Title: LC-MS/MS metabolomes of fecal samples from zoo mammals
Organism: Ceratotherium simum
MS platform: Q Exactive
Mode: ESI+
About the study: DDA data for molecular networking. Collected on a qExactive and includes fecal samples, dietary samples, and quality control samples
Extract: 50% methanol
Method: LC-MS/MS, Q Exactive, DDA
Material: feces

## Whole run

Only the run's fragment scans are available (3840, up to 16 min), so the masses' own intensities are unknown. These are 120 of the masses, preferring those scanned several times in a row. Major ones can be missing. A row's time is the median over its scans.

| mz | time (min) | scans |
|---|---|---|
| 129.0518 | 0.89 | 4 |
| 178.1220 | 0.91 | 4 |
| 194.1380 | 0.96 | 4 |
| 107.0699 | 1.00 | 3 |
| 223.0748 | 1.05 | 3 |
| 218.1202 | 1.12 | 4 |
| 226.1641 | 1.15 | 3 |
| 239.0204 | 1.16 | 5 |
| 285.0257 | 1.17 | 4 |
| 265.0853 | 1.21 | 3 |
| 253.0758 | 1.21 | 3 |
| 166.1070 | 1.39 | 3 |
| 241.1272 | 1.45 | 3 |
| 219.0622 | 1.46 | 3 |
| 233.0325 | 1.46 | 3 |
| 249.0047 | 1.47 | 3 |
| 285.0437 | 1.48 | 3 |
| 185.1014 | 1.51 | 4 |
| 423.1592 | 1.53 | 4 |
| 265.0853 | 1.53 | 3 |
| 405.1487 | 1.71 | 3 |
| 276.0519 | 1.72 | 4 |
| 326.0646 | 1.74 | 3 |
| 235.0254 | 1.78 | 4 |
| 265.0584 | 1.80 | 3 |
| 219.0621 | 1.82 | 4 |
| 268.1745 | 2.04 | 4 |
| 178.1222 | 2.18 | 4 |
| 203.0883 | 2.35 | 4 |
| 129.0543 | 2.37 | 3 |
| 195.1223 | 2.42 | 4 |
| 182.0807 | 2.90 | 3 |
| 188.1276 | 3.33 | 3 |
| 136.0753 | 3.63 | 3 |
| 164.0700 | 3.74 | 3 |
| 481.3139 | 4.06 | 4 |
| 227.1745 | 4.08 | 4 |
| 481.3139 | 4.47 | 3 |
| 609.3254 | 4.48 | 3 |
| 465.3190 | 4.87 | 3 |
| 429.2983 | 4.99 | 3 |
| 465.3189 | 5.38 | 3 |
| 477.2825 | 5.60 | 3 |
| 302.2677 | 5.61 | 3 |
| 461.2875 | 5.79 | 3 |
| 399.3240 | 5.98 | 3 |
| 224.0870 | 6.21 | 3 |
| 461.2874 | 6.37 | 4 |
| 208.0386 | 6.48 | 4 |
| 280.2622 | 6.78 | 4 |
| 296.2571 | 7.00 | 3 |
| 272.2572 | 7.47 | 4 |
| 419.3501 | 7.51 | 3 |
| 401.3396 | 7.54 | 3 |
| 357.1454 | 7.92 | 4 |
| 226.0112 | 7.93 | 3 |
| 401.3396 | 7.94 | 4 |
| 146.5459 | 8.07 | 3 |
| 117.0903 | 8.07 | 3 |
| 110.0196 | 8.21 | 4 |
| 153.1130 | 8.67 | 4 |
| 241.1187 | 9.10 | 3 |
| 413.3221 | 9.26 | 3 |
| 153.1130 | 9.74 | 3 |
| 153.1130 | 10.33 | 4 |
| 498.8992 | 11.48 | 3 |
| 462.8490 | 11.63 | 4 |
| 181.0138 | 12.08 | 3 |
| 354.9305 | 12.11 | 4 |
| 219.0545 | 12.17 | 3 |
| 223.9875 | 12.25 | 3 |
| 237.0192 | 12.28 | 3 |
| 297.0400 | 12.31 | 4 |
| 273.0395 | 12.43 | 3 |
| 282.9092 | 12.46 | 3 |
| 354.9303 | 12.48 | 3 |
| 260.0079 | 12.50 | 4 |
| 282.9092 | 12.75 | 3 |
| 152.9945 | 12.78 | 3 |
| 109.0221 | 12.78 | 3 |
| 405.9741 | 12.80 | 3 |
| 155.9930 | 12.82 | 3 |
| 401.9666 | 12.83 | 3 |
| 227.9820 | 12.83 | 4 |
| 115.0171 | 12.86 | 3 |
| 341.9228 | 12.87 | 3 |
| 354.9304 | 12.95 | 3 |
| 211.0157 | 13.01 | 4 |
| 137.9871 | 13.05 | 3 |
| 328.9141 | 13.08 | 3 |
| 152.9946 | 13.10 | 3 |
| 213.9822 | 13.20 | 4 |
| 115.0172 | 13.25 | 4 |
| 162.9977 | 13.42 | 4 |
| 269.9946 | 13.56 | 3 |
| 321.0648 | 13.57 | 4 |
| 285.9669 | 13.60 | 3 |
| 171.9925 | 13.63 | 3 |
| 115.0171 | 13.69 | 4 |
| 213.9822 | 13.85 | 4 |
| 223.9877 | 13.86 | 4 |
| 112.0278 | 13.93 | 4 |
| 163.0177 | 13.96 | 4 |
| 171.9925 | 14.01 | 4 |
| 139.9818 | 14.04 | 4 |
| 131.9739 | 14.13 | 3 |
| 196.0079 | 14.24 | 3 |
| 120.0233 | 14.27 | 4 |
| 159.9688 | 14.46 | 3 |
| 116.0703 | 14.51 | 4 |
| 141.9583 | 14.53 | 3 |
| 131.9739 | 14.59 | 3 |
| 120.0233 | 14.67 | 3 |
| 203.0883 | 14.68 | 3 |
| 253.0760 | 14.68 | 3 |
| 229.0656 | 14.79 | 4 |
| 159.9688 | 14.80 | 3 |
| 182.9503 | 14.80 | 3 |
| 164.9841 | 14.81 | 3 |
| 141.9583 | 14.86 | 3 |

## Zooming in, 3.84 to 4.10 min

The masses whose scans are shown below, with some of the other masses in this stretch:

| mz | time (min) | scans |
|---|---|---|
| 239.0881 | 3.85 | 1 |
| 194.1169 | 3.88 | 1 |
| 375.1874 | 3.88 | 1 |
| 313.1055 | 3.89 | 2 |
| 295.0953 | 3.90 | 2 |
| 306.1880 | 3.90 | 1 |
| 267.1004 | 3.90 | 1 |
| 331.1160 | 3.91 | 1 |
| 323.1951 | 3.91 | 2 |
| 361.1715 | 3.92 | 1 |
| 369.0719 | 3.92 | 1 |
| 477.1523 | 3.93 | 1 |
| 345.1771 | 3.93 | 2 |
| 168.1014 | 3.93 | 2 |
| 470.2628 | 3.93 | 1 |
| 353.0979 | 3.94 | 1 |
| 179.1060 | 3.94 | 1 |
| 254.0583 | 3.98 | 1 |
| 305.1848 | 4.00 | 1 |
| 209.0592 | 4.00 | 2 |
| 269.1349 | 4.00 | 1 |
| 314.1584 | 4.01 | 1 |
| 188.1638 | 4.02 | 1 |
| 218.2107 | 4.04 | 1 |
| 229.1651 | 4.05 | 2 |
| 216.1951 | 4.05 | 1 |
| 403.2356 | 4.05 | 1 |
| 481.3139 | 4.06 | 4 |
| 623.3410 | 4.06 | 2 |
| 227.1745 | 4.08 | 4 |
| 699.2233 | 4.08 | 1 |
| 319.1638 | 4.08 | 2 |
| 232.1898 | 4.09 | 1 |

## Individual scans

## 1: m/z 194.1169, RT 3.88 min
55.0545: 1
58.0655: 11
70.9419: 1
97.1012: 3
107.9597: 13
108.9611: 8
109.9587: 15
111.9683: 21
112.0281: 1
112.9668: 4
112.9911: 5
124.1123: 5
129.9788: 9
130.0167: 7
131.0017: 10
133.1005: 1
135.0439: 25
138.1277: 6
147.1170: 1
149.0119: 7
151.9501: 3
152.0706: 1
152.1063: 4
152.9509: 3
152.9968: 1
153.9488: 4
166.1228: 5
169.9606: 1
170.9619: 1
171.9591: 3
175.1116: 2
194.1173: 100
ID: Likely formula C11H15NO2 ([M+H]+, ion C11H16NO2+).

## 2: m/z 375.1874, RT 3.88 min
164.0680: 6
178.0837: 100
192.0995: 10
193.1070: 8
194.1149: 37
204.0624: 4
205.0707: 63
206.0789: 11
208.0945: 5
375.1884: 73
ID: Ion formula probably C18H28N2NaO5+. Estimated probability 0.66.
Peak assignments:
- 164.0680 = C7H11NNaO2+
- 178.0837 = C8H13NNaO2+ (loss of C10H15NO3)
- 192.0995 = C9H15NNaO2+ (loss of C9H13NO3)
- 193.1070 = C8H17O5+ (loss of C10H11N2Na)
- 194.1149 = C9H17NNaO2+ (loss of C9H11NO3)
- 204.0624 = C9H11NNaO3+ (loss of C9H17NO2)
- 205.0707 = C9H12NNaO3+•
- 206.0789 = C9H13NNaO3+ (loss of C9H15NO2)
- 208.0945 = C9H15NNaO3+ (loss of C9H13NO2)
- 375.1884 = C18H28N2NaO5+ precursor

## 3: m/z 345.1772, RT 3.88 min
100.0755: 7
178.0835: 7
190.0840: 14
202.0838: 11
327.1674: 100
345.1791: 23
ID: Ion formula probably C14H25N4O6+. May be an in-source fragment. Estimated probability 0.63.
Peak assignments:
- 100.0755 = C5H10NO+
- 327.1674 = C14H23N4O5+ (loss of H2O)
- 345.1791 = C14H25N4O6+ precursor

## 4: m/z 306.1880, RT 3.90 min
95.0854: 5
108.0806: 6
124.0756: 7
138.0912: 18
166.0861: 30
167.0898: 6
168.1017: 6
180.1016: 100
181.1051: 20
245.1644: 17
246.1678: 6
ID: Ion formula probably C17H25N2O3+. The selected precursor is its M+1 isotope peak. Estimated probability 0.78.

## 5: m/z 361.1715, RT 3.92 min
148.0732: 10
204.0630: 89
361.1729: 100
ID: Ion formula probably C17H26N2NaO5+. This ion alone may not settle the call. Estimated probability 0.67.
Peak assignments:
- 148.0732 = C7H11NNaO+
- 204.0630 = C9H11NNaO3+ (loss of C8H15NO2)
- 361.1729 = C17H26N2NaO5+ precursor

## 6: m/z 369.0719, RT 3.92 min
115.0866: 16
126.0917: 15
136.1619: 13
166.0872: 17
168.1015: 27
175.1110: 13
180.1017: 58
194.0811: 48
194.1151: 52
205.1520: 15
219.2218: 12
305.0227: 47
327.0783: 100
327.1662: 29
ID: Low-mass fragments fit 126.0917 C7H12NO+, 115.0866 C5H11N2O+. Formula: undetermined. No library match.

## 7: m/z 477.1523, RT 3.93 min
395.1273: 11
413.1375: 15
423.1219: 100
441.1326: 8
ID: Likely formula C27H24O8 ([M+H]+, ion C27H25O8+). Estimated probability 0.89.
Peak assignments:
- 395.1273 = C26H19O4+
- 413.1375 = C26H21O5+ (loss of CH2O2 + H2O)
- 423.1219 = C27H19O5+ (loss of 3 H2O)
- 441.1326 = C27H21O6+ (loss of 2 H2O)

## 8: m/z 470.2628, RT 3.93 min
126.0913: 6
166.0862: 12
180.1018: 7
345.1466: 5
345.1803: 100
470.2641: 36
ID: Ion formula probably C26H36N3O5+. May be an in-source fragment. Estimated probability 0.86.
Peak assignments:
- 126.0913 = C7H12NO+
- 166.0862 = C9H12NO2+
- 180.1018 = C10H14NO2+
- 345.1803 = C19H25N2O4+ (loss of C7H11NO)
- 470.2641 = C26H36N3O5+ precursor

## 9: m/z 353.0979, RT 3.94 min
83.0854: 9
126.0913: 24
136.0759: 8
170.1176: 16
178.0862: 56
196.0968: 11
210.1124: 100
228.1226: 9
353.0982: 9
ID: Ion formula probably C18H18NaO6+. This scan alone may not settle the call. Much of the strong signal is not assigned to this ion.

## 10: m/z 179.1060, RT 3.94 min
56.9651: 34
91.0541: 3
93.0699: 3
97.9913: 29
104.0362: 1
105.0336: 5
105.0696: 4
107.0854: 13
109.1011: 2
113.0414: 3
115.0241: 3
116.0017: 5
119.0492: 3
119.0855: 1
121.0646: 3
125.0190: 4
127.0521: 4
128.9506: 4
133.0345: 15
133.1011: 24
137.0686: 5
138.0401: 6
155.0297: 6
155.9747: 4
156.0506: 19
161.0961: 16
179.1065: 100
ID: Composition C11H15O2+; not identified further.

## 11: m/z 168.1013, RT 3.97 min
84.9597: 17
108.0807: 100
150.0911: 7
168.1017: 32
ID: Likely formula C9H13NO2 ([M+H]+, ion C9H14NO2+). Estimated probability 0.97.
Peak assignments:
- 108.0807 = C7H10N+ (loss of C2H4O2)
- 150.0911 = C9H12NO+ (loss of H2O)
- 168.1017 = C9H14NO2+ precursor

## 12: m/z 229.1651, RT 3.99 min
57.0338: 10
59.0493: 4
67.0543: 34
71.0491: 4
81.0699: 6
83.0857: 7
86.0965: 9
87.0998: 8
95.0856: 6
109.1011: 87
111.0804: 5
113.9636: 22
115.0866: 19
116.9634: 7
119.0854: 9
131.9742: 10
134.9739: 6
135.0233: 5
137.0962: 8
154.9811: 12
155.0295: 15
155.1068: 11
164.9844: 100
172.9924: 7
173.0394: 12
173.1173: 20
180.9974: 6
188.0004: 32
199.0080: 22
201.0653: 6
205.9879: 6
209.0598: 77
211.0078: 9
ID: Composition C10H21N4O2+; not identified further. This scan alone may not settle the call. Much of the strong signal is not assigned to this ion.

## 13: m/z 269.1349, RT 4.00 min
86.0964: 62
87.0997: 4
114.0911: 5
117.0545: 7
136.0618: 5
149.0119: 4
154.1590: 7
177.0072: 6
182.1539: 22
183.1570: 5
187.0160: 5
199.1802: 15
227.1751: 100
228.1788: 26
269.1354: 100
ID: Low-mass fragments fit 117.0545 C5H9O3+. Formula: undetermined. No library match.

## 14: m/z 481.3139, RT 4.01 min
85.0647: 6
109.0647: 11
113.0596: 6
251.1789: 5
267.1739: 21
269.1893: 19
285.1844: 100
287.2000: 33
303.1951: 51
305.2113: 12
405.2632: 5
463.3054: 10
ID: Composition C27H45O7+; not identified further. Much of the strong signal is not assigned to this ion.

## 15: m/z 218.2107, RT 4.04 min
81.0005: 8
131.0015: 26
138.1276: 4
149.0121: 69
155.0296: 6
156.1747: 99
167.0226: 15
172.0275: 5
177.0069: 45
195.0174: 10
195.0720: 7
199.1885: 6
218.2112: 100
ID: Likely formula C12H27NO2 ([M+H]+, ion C12H28NO2+).

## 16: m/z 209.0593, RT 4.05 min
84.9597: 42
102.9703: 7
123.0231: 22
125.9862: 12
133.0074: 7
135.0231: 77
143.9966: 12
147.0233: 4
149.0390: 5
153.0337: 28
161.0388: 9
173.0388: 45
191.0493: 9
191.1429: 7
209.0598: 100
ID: Ion formula probably C14H9O2+. May be an in-source fragment. Estimated probability 0.88.

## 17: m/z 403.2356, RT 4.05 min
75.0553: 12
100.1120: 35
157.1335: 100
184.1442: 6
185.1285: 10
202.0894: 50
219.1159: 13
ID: Formula candidates: C18H35N4O4S+ 0.54. The first would be C18H34N4O4S as [M+H]+. Assuming C18H35N4O4S+: assigned product ions: 202.0894 C9H16NO2S+, 185.1285 C9H17N2O2+, 184.1442 C9H18N3O+, 157.1335 C8H17N2O+, 100.1120 C6H14N+, 75.0553 C2H7N2O+. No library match.

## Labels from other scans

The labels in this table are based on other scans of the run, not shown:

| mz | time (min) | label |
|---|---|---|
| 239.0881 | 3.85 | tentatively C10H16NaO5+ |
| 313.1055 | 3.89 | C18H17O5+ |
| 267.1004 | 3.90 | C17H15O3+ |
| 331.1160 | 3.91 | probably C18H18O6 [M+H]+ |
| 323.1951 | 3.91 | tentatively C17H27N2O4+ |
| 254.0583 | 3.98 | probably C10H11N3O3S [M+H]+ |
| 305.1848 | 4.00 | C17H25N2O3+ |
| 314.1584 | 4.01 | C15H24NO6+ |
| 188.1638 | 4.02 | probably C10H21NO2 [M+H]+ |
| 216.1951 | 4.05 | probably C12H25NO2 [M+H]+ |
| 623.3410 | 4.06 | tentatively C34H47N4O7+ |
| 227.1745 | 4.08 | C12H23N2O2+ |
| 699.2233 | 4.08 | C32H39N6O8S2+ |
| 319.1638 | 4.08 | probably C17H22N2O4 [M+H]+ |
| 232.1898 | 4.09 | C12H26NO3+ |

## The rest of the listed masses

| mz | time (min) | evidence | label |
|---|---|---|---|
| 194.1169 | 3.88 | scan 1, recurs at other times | probably C11H15NO2 [M+H]+ (perhaps background, or a peak's tail) |
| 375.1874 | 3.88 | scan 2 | tentatively C18H28N2NaO5+ |
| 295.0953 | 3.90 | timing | probably [M+H-2H2O]+ of the molecule that gives 331.1160 (C18H18O6) |
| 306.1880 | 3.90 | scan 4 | perhaps an isotope peak of C17H25N2O3+ |
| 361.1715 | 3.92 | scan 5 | tentatively C17H26N2NaO5+ |
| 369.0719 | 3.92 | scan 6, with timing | probably [M+K]+ of the molecule that gives 331.1160 (C18H18O6) |
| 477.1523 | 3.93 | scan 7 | probably C27H24O8 [M+H]+ |
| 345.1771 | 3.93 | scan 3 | tentatively C14H25N4O6+ |
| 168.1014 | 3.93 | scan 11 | probably C9H13NO2 [M+H]+ |
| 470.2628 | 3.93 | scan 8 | tentatively C26H36N3O5+ |
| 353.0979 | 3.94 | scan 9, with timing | probably [M+Na]+ of the molecule that gives 331.1160 (C18H18O6) |
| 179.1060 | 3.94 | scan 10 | probably C11H15O2+ |
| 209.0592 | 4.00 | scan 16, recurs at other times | tentatively C14H9O2+ (perhaps background, or a peak's tail) |
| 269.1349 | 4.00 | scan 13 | unlabelled |
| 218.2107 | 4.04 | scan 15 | probably C12H27NO2 [M+H]+ |
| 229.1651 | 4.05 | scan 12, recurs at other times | probably C10H21N4O2+ (the spectrum may be mixed) (perhaps background, or a peak's tail) |
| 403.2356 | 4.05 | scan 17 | unlabelled |
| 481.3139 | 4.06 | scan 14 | probably C27H45O7+ (the spectrum may be mixed) |

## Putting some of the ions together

- At 3.91 min, 4 masses probably come from one molecule, C18H18O6: 331.1160 [M+H]+, 353.0979 [M+Na]+, 369.0719 [M+K]+ and 295.0953 [M+H-2H2O]+.